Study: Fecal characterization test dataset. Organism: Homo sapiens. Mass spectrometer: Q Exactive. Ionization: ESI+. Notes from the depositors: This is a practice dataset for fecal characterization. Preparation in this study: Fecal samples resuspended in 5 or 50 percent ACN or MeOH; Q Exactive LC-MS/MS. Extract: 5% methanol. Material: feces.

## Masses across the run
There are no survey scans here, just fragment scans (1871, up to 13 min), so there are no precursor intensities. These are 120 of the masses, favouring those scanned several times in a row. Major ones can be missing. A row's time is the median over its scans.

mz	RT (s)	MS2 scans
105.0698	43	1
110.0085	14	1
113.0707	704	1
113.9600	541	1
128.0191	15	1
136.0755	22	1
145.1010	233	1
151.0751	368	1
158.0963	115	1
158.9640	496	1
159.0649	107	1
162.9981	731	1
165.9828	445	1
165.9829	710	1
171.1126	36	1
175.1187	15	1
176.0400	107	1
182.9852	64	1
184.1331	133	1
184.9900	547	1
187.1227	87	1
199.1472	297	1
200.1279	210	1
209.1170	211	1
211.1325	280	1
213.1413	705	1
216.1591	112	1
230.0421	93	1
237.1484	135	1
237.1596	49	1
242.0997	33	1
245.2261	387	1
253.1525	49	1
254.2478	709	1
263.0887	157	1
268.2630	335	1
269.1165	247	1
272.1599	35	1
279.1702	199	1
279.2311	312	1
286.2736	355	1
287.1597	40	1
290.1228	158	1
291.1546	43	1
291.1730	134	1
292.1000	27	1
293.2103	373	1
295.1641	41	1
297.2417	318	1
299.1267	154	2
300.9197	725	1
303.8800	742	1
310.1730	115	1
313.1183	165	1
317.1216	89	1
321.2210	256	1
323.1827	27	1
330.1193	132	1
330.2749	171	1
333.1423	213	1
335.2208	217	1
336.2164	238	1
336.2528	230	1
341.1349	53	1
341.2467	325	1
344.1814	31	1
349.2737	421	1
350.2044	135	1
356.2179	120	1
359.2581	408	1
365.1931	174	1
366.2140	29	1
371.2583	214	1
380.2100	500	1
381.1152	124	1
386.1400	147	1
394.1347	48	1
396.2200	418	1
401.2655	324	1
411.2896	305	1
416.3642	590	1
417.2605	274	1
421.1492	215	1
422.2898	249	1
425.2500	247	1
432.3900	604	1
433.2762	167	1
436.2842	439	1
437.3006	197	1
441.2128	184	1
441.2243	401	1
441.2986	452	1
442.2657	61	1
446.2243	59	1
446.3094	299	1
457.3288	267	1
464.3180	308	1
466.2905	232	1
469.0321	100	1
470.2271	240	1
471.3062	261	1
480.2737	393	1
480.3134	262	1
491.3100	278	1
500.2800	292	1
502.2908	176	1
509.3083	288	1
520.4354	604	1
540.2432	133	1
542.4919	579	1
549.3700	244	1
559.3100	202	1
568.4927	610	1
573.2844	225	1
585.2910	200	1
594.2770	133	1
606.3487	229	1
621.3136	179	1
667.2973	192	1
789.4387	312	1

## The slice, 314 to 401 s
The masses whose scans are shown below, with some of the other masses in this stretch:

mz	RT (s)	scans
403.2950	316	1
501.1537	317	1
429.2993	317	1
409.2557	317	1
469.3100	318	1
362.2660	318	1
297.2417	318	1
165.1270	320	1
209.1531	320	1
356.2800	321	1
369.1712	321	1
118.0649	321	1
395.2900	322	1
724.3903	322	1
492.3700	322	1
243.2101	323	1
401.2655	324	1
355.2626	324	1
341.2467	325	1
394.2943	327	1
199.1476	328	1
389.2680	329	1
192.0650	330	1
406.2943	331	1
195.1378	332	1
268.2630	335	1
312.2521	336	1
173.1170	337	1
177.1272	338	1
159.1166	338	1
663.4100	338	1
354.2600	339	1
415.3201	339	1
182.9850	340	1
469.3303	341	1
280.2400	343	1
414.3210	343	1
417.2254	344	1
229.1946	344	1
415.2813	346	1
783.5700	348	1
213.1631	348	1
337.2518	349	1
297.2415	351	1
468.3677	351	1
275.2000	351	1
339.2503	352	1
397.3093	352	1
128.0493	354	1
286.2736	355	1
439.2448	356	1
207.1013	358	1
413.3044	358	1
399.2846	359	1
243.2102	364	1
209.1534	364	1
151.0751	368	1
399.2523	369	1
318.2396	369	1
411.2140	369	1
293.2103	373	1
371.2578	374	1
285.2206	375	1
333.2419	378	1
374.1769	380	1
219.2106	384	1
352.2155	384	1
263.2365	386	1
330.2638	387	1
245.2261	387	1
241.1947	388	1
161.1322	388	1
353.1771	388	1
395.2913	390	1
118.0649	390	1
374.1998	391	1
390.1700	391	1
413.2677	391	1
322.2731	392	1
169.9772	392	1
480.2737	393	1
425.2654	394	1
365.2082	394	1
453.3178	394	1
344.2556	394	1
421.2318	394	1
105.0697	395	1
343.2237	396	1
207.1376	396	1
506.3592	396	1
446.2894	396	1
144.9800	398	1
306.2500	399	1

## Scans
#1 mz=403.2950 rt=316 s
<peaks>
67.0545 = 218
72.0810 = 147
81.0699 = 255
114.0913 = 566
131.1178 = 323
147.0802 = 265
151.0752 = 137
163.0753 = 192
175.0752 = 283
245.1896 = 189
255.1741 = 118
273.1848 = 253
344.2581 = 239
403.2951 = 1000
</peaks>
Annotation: Best ion formula, uncertain: C24H39N2O3+. Estimated probability 0.52.
Assigned peaks: 67.0545 = C5H7+; 72.0810 = C4H10N+; 81.0699 = C6H9+; 114.0913 = C6H12NO+; 131.1178 = C6H15N2O+; 147.0802 = C10H11O+; 151.0752 = C9H11O2+; 163.0753 = C10H11O2+; 175.0752 = C11H11O2+; 245.1896 = C17H25O+ loss of C7H14N2O2; 255.1741 = C18H23O+ loss of C6H16N2O2; 273.1848 = C18H25O2+ loss of C6H14N2O; 344.2581 = C22H34NO2+ loss of C2H5NO; 403.2951 = C24H39N2O3+ (precursor)

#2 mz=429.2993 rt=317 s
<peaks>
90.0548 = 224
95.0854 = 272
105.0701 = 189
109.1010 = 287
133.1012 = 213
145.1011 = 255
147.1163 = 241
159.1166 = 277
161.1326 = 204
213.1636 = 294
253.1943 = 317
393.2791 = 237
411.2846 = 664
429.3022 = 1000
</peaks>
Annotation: The ion is C27H41O4+. Estimated probability 1.00.
Assigned peaks: 95.0854 = C7H11+; 105.0701 = C8H9+; 109.1010 = C8H13+; 133.1012 = C10H13+; 145.1011 = C11H13+; 147.1163 = C11H15+; 159.1166 = C12H15+; 161.1326 = C12H17+; 213.1636 = C16H21+; 253.1943 = C19H25+ loss of C8H16O4; 393.2791 = C27H37O2+ loss of 2 H2O; 429.3022 = C27H41O4+ (precursor)

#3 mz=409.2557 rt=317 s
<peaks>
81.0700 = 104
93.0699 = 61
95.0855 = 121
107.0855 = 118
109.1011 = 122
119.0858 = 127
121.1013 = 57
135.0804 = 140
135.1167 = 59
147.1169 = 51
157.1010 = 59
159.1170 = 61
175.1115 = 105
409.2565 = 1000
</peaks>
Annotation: Best ion formula, uncertain: C21H38NaO6+. Estimated probability 0.50.
Assigned peaks: 81.0700 = C6H9+; 93.0699 = C7H9+; 95.0855 = C7H11+; 107.0855 = C8H11+; 109.1011 = C8H13+; 119.0858 = C9H11+; 121.1013 = C9H13+; 135.0804 = C9H11O+; 135.1167 = C10H15+; 147.1169 = C11H15+; 157.1010 = C12H13+; 159.1170 = C12H15+; 175.1115 = C12H15O+; 409.2565 = C21H38NaO6+ (precursor)

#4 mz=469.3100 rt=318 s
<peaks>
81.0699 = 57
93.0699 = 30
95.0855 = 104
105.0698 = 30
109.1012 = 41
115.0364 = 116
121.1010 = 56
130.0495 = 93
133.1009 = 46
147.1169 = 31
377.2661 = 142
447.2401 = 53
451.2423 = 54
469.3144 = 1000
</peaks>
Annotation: C24H46NaO7+; most likely C24H46O7 as [M+Na]+. No structure assigned. Estimated probability 0.82.
Assigned peaks: 81.0699 = C6H9+; 93.0699 = C7H9+; 95.0855 = C7H11+; 105.0698 = C8H9+; 109.1012 = C8H13+; 115.0364 = C3H8NaO3+; 121.1010 = C9H13+; 133.1009 = C10H13+; 147.1169 = C11H15+; 377.2661 = C21H38NaO4+ loss of C3H8O3; 469.3144 = C24H46NaO7+ (precursor)

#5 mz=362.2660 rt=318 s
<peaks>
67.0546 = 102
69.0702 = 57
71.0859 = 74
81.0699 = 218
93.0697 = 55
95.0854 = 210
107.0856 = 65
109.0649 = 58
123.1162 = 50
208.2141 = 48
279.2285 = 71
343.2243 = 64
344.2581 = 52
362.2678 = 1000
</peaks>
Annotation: Likely the lipid FA 18:1 amide of glycine (C20H37NO3, [M+Na]+). Estimated probability 0.77.
Assigned peaks: 67.0546 = C5H7+; 69.0702 = C5H9+; 71.0859 = C5H11+; 81.0699 = C6H9+; 93.0697 = C7H9+; 95.0854 = C7H11+; 107.0856 = C8H11+; 109.0649 = C7H9O+; 123.1162 = C9H15+; 279.2285 = C16H32NaO2+ loss of C4H5NO; 362.2678 = C20H37NNaO3+ (precursor)

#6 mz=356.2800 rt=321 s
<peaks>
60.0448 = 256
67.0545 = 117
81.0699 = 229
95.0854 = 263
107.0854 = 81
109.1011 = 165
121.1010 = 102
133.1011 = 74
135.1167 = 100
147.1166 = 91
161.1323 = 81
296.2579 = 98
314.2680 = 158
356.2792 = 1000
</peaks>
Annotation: C20H38NO4+; most likely C20H37NO4 as [M+H]+. No structure assigned. Estimated probability 0.76.
Assigned peaks: 60.0448 = C2H6NO+; 67.0545 = C5H7+; 81.0699 = C6H9+; 95.0854 = C7H11+; 107.0854 = C8H11+; 109.1011 = C8H13+; 121.1010 = C9H13+; 133.1011 = C10H13+; 135.1167 = C10H15+; 147.1166 = C11H15+; 161.1323 = C12H17+; 296.2579 = C18H34NO2+ loss of C2H4O2; 314.2680 = C18H36NO3+ loss of C2H2O; 356.2792 = C20H38NO4+ (precursor)

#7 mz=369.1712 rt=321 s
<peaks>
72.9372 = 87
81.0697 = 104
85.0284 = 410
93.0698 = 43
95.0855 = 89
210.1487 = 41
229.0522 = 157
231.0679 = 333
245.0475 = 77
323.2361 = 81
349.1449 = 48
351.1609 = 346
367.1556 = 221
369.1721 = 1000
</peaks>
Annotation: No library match. Tentative formulas, best first: C20H22FN4O2+ 0.88. Top candidate: [M+H]+ of C20H21FN4O2. Under C20H22FN4O2+: fragment formulas: 351.1609 C20H20FN4O+, 245.0475 C11H6FN4O2+, 231.0679 C11H8FN4O+, 229.0522 C11H6FN4O+, 95.0855 C7H11+, 93.0698 C7H9+, 85.0284 C4H5O2+, 81.0697 C6H9+. Mass differences fit H2O to 351.1609.

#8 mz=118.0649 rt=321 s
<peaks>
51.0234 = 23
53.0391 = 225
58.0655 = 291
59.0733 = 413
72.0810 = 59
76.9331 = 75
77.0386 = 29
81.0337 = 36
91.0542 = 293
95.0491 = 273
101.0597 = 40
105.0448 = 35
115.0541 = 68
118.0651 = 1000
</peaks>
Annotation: The ion is C8H8N+.

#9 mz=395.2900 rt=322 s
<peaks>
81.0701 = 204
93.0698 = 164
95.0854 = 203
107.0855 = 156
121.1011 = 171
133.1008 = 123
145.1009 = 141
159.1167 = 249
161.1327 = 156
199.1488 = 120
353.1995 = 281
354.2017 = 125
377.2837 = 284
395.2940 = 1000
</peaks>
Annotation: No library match. No formula scored well. Fragments with one fitting formula: 161.1327 C12H17+, 159.1167 C12H15+, 145.1009 C11H13+, 133.1008 C10H13+, 121.1011 C9H13+, 107.0855 C8H11+, 95.0854 C7H11+, 93.0698 C7H9+, 81.0701 C6H9+.

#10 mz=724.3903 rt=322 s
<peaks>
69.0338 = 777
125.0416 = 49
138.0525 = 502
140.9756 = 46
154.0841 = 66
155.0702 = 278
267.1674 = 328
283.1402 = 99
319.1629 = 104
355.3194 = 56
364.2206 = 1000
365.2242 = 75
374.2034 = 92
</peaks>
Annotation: Best ion formula, uncertain: C36H55N5NaO9+. Another ion of the same compound would help confirm this. Estimated probability 0.56.
Assigned peaks: 69.0338 = C4H5O+; 138.0525 = C5H9NNaO2+; 154.0841 = C6H13NNaO2+; 155.0702 = C8H11O3+; 267.1674 = C12H24N2NaO3+; 283.1402 = C12H19N4O4+; 319.1629 = C15H24N2NaO4+; 364.2206 = C17H31N3NaO4+

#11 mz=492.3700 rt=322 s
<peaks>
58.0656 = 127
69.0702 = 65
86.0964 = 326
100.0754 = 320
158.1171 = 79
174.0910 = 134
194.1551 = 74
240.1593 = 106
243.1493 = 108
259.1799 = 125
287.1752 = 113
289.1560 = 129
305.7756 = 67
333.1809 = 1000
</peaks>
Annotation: Best ion formula, uncertain: C29H50NO5+. This scan alone may not settle the call.

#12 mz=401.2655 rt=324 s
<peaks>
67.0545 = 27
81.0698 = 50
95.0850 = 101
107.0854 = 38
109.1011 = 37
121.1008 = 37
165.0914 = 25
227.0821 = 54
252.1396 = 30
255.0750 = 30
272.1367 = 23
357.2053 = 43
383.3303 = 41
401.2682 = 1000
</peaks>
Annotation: C23H38NaO4+; most likely C23H38O4 as [M+Na]+. No structure assigned. Estimated probability 0.73.
Assigned peaks: 67.0545 = C5H7+; 81.0698 = C6H9+; 95.0850 = C7H11+; 107.0854 = C8H11+; 109.1011 = C8H13+; 121.1008 = C9H13+; 165.0914 = C10H13O2+; 401.2682 = C23H38NaO4+ (precursor)

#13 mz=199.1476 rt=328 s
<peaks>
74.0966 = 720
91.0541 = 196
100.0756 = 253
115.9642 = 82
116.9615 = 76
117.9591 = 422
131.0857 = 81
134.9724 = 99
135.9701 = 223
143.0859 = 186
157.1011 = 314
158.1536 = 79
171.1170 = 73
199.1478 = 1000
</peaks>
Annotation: Best ion formula, uncertain: C15H19+.

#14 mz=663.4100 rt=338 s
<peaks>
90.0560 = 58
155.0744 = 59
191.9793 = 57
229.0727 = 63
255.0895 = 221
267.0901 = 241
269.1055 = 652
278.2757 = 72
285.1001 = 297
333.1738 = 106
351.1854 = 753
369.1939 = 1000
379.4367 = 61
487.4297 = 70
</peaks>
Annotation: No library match. Tentative formulas, best first: C29H65N2O10P2+ 0.19.

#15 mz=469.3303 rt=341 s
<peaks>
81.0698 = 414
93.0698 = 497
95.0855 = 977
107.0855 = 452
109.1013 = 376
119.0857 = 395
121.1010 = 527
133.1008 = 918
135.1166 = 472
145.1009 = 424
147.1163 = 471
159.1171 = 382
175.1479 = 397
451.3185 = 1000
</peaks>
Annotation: C30H45O4+; most likely C30H44O4 as [M+H]+. No structure assigned. Estimated probability 0.77.
Candidates for C30H44O4 [M+H]+, with the chance of each: CC1(C(=O)O)CCC2(C)CCC3(C)C(=C2C1)CC(=O)C1C2(C)CCC(=O)C(C)(C)C2CCC13C, p=0.07; CC1(C)CCC23CCC4(C)C(CCC5C6(C)CC(=O)C(=O)C(C)(C)C6CCC54C)C2C1OC3=O, p=0.03; not listed, p=0.90
Assigned peaks: 81.0698 = C6H9+; 93.0698 = C7H9+; 95.0855 = C7H11+; 107.0855 = C8H11+; 109.1013 = C8H13+; 119.0857 = C9H11+; 121.1010 = C9H13+; 133.1008 = C10H13+; 135.1166 = C10H15+; 145.1009 = C11H13+; 147.1163 = C11H15+; 159.1171 = C12H15+; 175.1479 = C13H19+

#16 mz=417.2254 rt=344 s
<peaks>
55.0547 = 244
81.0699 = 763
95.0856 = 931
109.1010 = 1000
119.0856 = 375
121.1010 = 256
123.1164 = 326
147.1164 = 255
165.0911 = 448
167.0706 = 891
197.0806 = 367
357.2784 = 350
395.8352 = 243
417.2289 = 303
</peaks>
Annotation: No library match. Tentative formulas, best first: C24H33O6+ 0.22. Fragments with one fitting formula: 167.0706 C9H11O3+, 147.1164 C11H15+, 123.1164 C9H15+, 121.1010 C9H13+, 119.0856 C9H11+, 109.1010 C8H13+, 95.0856 C7H11+, 81.0699 C6H9+, 55.0547 C4H7+.

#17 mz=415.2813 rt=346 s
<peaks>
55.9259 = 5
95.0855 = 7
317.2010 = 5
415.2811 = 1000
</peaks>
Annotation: Best ion formula, uncertain: C24H40NaO4+.

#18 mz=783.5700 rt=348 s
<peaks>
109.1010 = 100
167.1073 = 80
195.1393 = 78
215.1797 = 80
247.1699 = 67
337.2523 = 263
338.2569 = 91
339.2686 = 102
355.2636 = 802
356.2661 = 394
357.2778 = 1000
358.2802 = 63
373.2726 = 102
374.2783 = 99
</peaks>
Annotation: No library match. No formula scored well. Fragments with one fitting formula: 109.1010 C8H13+.

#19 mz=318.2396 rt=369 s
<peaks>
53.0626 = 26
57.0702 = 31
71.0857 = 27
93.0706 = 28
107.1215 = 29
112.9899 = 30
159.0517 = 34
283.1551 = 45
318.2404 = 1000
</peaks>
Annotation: The ion is C18H33NNaO2+. Another ion of the same compound would help confirm this.

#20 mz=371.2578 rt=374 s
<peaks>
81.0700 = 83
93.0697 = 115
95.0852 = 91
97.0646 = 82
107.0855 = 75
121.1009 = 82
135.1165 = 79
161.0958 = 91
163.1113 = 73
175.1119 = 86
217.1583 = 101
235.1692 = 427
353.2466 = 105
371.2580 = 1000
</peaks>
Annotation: [M+H]+ of C24H34O3, probably 3-oxochola-4,6-dien-24-oate, CC(CCC(=O)O)C1CCC2C3C=CC4=CC(=O)CCC4(C)C3CCC12C. Estimated probability 0.85. Likely class: Steroids and steroid derivatives.
Candidates for C24H34O3 [M+H]+, with the chance of each: 3-oxochola-4,6-dien-24-oate, CC(CCC(=O)O)C1CCC2C3C=CC4=CC(=O)CCC4(C)C3CCC12C, p=0.85; C=CCC1CC2=CC(=O)CCC2(C)C2CCC3(C)C(CC(=O)O)CCC3C12, p=0.03; not listed, p=0.12
Assigned peaks: 81.0700 = C6H9+; 93.0697 = C7H9+; 95.0852 = C7H11+; 97.0646 = C6H9O+; 107.0855 = C8H11+; 121.1009 = C9H13+; 135.1165 = C10H15+; 161.0958 = C11H13O+; 163.1113 = C11H15O+; 175.1119 = C12H15O+ loss of C12H20O2; 217.1583 = C15H21O+ loss of C9H14O2; 235.1692 = C15H23O2+ loss of C9H12O; 353.2466 = C24H33O2+ loss of H2O; 371.2580 = C24H35O3+ (precursor)

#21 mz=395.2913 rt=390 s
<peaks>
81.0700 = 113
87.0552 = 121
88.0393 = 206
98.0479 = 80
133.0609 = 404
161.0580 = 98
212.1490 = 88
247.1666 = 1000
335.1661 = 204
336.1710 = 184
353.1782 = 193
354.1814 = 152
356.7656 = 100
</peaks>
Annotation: Best ion formula, uncertain: C22H39N2O4+. This scan alone may not settle the call.

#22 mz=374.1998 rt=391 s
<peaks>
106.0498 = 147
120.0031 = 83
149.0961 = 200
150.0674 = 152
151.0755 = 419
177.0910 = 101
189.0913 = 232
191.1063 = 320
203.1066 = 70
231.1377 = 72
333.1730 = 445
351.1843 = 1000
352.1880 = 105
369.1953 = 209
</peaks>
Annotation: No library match. No formula scored well. Fragments with one fitting formula: 151.0755 C9H11O2+, 149.0961 C10H13O+, 106.0498 C3H8NO3+.

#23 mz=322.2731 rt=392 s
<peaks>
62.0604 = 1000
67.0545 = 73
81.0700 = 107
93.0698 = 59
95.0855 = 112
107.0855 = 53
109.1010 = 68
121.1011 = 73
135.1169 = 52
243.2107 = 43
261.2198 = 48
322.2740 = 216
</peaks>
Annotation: Tentatively the lipid NAE 18:3 (C20H35NO2, [M+H]+). Estimated probability 0.98.
Assigned peaks: 62.0604 = C2H8NO+; 67.0545 = C5H7+; 81.0700 = C6H9+; 93.0698 = C7H9+; 95.0855 = C7H11+; 107.0855 = C8H11+; 109.1010 = C8H13+; 121.1011 = C9H13+; 135.1169 = C10H15+ loss of C10H21NO2; 243.2107 = C18H27+; 322.2740 = C20H36NO2+ (precursor)

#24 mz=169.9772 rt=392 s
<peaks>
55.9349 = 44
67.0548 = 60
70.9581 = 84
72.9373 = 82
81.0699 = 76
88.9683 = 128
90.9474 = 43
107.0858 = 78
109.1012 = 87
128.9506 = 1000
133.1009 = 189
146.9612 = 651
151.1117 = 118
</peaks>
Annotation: Likely iron adduct ion: FeC4H6N2O2+. Estimated probability 0.83.

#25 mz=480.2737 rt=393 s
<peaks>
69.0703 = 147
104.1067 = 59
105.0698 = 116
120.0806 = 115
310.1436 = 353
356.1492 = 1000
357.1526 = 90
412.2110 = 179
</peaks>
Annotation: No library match. No formula scored well. Mass differences fit C5H8 to 412.2110. Fragments with one fitting formula: 120.0806 C8H10N+, 105.0698 C8H9+, 104.1067 C5H14NO+, 69.0703 C5H9+.

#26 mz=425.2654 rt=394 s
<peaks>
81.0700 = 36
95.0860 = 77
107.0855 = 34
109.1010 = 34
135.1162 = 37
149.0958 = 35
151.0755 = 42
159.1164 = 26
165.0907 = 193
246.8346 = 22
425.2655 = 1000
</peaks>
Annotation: C25H38NaO4+; most likely C25H38O4 as [M+Na]+. No structure assigned. Another ion of the same compound would help confirm this. Estimated probability 0.88.
Assigned peaks: 81.0700 = C6H9+; 95.0860 = C7H11+; 107.0855 = C8H11+; 109.1010 = C8H13+; 135.1162 = C10H15+; 149.0958 = C10H13O+; 151.0755 = C9H11O2+; 159.1164 = C12H15+; 165.0907 = C10H13O2+; 425.2655 = C25H38NaO4+ (precursor)

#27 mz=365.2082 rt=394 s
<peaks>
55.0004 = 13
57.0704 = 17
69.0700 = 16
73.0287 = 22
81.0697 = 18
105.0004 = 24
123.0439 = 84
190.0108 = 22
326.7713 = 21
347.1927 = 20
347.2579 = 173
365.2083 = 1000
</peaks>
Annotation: Best ion formula, uncertain: C19H34KO4+. Another ion of the same compound would help confirm this.

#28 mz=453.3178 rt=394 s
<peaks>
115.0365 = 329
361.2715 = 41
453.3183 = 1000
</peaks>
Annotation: C24H46NaO6+; most likely C24H46O6 as [M+Na]+. No structure assigned. Estimated probability 0.99.
Assigned peaks: 115.0365 = C3H8NaO3+; 361.2715 = C21H38NaO3+ loss of C3H8O3; 453.3183 = C24H46NaO6+ (precursor)

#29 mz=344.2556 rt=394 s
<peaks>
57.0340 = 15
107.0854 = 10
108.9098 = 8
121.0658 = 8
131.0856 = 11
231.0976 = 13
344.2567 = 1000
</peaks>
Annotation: Elutes with scan 23, and the two masses fit one molecule, C20H35NO2, as [M+H]+ there and [M+Na]+ here. Without that clue: Tentatively rosiptor, C=C1CCC2C(CN)C(C3(C)CCC(O)CC3CO)CCC12C (C20H35NO2, [M+Na]+). Estimated probability 0.56.
Candidates for C20H35NO2 [M+Na]+, with the chance of each: rosiptor, C=C1CCC2C(CN)C(C3(C)CCC(O)CC3CO)CCC12C, p=0.56; not listed, p=0.44
Assigned peaks: 57.0340 = C3H5O+; 107.0854 = C8H11+; 131.0856 = C10H11+; 344.2567 = C20H35NNaO2+ (precursor)

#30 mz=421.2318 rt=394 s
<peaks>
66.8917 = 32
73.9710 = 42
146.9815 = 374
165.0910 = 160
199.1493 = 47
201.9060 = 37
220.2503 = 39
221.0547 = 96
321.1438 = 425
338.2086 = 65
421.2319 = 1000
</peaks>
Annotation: Tentatively Tri(butoxyethyl)phosphate, CCCCOCCOP(=O)(OCCOCCCC)OCCOCCCC (C18H39O7P, [M+Na]+). Estimated probability 0.62.
Candidates for C18H39O7P [M+Na]+, with the chance of each: Tri(butoxyethyl)phosphate, CCCCOCCOP(=O)(OCCOCCCC)OCCOCCCC, p=0.69; not listed, p=0.31
Assigned peaks: 146.9815 = C2H5NaO4P+; 165.0910 = C10H13O2+; 221.0547 = C6H15NaO5P+; 321.1438 = C12H27NaO6P+ loss of C6H12O; 421.2319 = C18H39NaO7P+ (precursor)

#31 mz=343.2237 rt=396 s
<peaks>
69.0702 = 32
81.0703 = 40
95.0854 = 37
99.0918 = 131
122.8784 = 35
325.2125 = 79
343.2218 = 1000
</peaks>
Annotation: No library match. Tentative formulas, best first: C18H27N6O+ 0.88. Top candidate: [M+H]+ of C18H26N6O. Under C18H27N6O+: fragments: 325.2125 C18H25N6+, 99.0918 C5H11N2+, 95.0854 C7H11+, 81.0703 C6H9+, 69.0702 C5H9+. Mass differences fit H2O to 325.2125.

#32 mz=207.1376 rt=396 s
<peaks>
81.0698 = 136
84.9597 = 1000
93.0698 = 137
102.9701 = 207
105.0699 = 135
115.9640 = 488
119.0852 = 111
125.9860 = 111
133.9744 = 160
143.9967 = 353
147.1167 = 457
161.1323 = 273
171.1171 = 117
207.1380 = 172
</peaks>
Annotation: Best ion formula, uncertain: C13H19O2+. Some main peaks are unassigned, so the spectrum may be mixed.

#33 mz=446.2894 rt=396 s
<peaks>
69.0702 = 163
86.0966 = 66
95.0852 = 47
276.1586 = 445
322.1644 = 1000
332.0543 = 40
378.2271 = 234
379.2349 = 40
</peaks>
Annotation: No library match. Tentative formulas, best first: C26H40NO5+ 0.90. Under C26H40NO5+: assigned ions: 378.2271 C21H32NO5+, 322.1644 C17H24NO5+, 276.1586 C16H22NO3+, 95.0852 C7H11+, 86.0966 C5H12N+, 69.0702 C5H9+. Mass differences fit C5H8 to 378.2271.

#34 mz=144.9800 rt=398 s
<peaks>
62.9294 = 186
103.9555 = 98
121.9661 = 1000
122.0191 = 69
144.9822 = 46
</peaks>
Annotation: Reads as inorganic or metal-containing ion. Estimated probability 0.80.

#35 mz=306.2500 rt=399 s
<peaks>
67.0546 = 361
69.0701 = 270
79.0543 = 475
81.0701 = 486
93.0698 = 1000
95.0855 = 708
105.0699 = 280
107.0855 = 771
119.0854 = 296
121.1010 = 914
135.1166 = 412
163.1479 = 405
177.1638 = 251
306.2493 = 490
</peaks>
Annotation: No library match. No formula scored well. Fragments with one fitting formula: 105.0699 C8H9+, 95.0855 C7H11+, 93.0698 C7H9+, 81.0701 C6H9+, 79.0543 C6H7+, 69.0701 C5H9+, 67.0546 C5H7+.

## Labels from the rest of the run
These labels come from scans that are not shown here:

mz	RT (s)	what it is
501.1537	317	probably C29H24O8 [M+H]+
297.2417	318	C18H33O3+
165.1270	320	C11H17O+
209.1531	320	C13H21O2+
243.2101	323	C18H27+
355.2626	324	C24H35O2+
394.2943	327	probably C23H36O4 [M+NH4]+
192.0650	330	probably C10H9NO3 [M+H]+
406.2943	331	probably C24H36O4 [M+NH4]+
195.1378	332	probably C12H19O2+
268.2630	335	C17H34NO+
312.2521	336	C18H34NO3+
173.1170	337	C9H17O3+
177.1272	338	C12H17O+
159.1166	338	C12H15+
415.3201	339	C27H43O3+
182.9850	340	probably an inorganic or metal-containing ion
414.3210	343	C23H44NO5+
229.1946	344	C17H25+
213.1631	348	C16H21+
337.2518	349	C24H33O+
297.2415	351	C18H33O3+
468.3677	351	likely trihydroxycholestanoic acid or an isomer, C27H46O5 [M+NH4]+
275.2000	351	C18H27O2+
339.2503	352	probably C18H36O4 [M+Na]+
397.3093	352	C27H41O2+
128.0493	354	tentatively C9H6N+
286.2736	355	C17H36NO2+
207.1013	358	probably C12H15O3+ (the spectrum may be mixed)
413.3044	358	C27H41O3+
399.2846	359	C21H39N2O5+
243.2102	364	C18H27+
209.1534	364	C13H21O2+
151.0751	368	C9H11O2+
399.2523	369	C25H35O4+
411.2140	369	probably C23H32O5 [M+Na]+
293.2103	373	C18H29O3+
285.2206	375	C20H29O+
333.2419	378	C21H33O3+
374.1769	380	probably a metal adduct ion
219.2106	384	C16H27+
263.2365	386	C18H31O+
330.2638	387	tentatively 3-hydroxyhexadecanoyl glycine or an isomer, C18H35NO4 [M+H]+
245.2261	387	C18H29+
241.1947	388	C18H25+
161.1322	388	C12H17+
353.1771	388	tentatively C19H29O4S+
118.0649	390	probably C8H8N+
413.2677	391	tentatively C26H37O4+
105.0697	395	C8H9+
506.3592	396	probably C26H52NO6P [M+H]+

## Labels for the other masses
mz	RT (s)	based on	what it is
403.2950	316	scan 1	tentatively C24H39N2O3+
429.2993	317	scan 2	C27H41O4+
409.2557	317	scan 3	tentatively C21H38NaO6+
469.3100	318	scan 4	probably C24H46O7 [M+Na]+
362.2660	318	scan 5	likely FA 18:1 amide of glycine, C20H37NO3 [M+Na]+
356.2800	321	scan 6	probably C20H37NO4 [M+H]+
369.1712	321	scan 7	no label
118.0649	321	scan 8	probably C8H8N+
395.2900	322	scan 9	no label
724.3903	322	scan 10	tentatively C36H55N5NaO9+
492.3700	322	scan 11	tentatively C29H50NO5+
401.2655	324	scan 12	probably C23H38O4 [M+Na]+
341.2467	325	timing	probably [M+H-2H2O]+ of the molecule that gives 394.2943 (C23H36O4)
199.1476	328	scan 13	tentatively C15H19+
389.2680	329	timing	probably [M+H]+ of the molecule that gives 406.2943 (C24H36O4)
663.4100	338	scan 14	no label
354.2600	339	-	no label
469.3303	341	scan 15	probably C30H44O4 [M+H]+
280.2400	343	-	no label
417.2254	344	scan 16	no label
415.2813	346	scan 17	tentatively C24H40NaO4+
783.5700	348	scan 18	no label
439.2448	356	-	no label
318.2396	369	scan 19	probably C18H33NNaO2+
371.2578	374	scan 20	likely 3-oxochola-4,6-dien-24-oate, C24H34O3 [M+H]+
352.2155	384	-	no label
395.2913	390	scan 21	tentatively C22H39N2O4+
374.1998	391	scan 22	no label
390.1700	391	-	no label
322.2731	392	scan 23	tentatively NAE 18:3, C20H35NO2 [M+H]+
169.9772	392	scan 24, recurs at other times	probably an iron adduct ion (perhaps background, or a peak's tail)
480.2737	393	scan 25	no label
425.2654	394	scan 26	probably C25H38O4 [M+Na]+
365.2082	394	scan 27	tentatively C19H34KO4+
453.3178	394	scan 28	probably C24H46O6 [M+Na]+
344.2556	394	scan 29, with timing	tentatively rosiptor, C20H35NO2 [M+Na]+, though it may just be [M+Na]+ of the molecule that gives 322.2731 (tentatively NAE 18:3)
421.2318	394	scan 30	tentatively Tri(butoxyethyl)phosphate, C18H39O7P [M+Na]+, usually a lab contaminant
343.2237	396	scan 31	no label
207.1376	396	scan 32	tentatively C13H19O2+ (the spectrum may be mixed)
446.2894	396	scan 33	no label
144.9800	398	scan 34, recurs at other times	probably an inorganic or metal-containing ion (perhaps background, or a peak's tail)
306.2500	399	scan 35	no label

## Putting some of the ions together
- At 327 s, 2 masses probably come from one molecule, C23H36O4: 394.2943 [M+NH4]+ and 341.2467 [M+H-2H2O]+.
- At 331 s, 2 masses probably come from one molecule, C24H36O4: 406.2943 [M+NH4]+ and 389.2680 [M+H]+.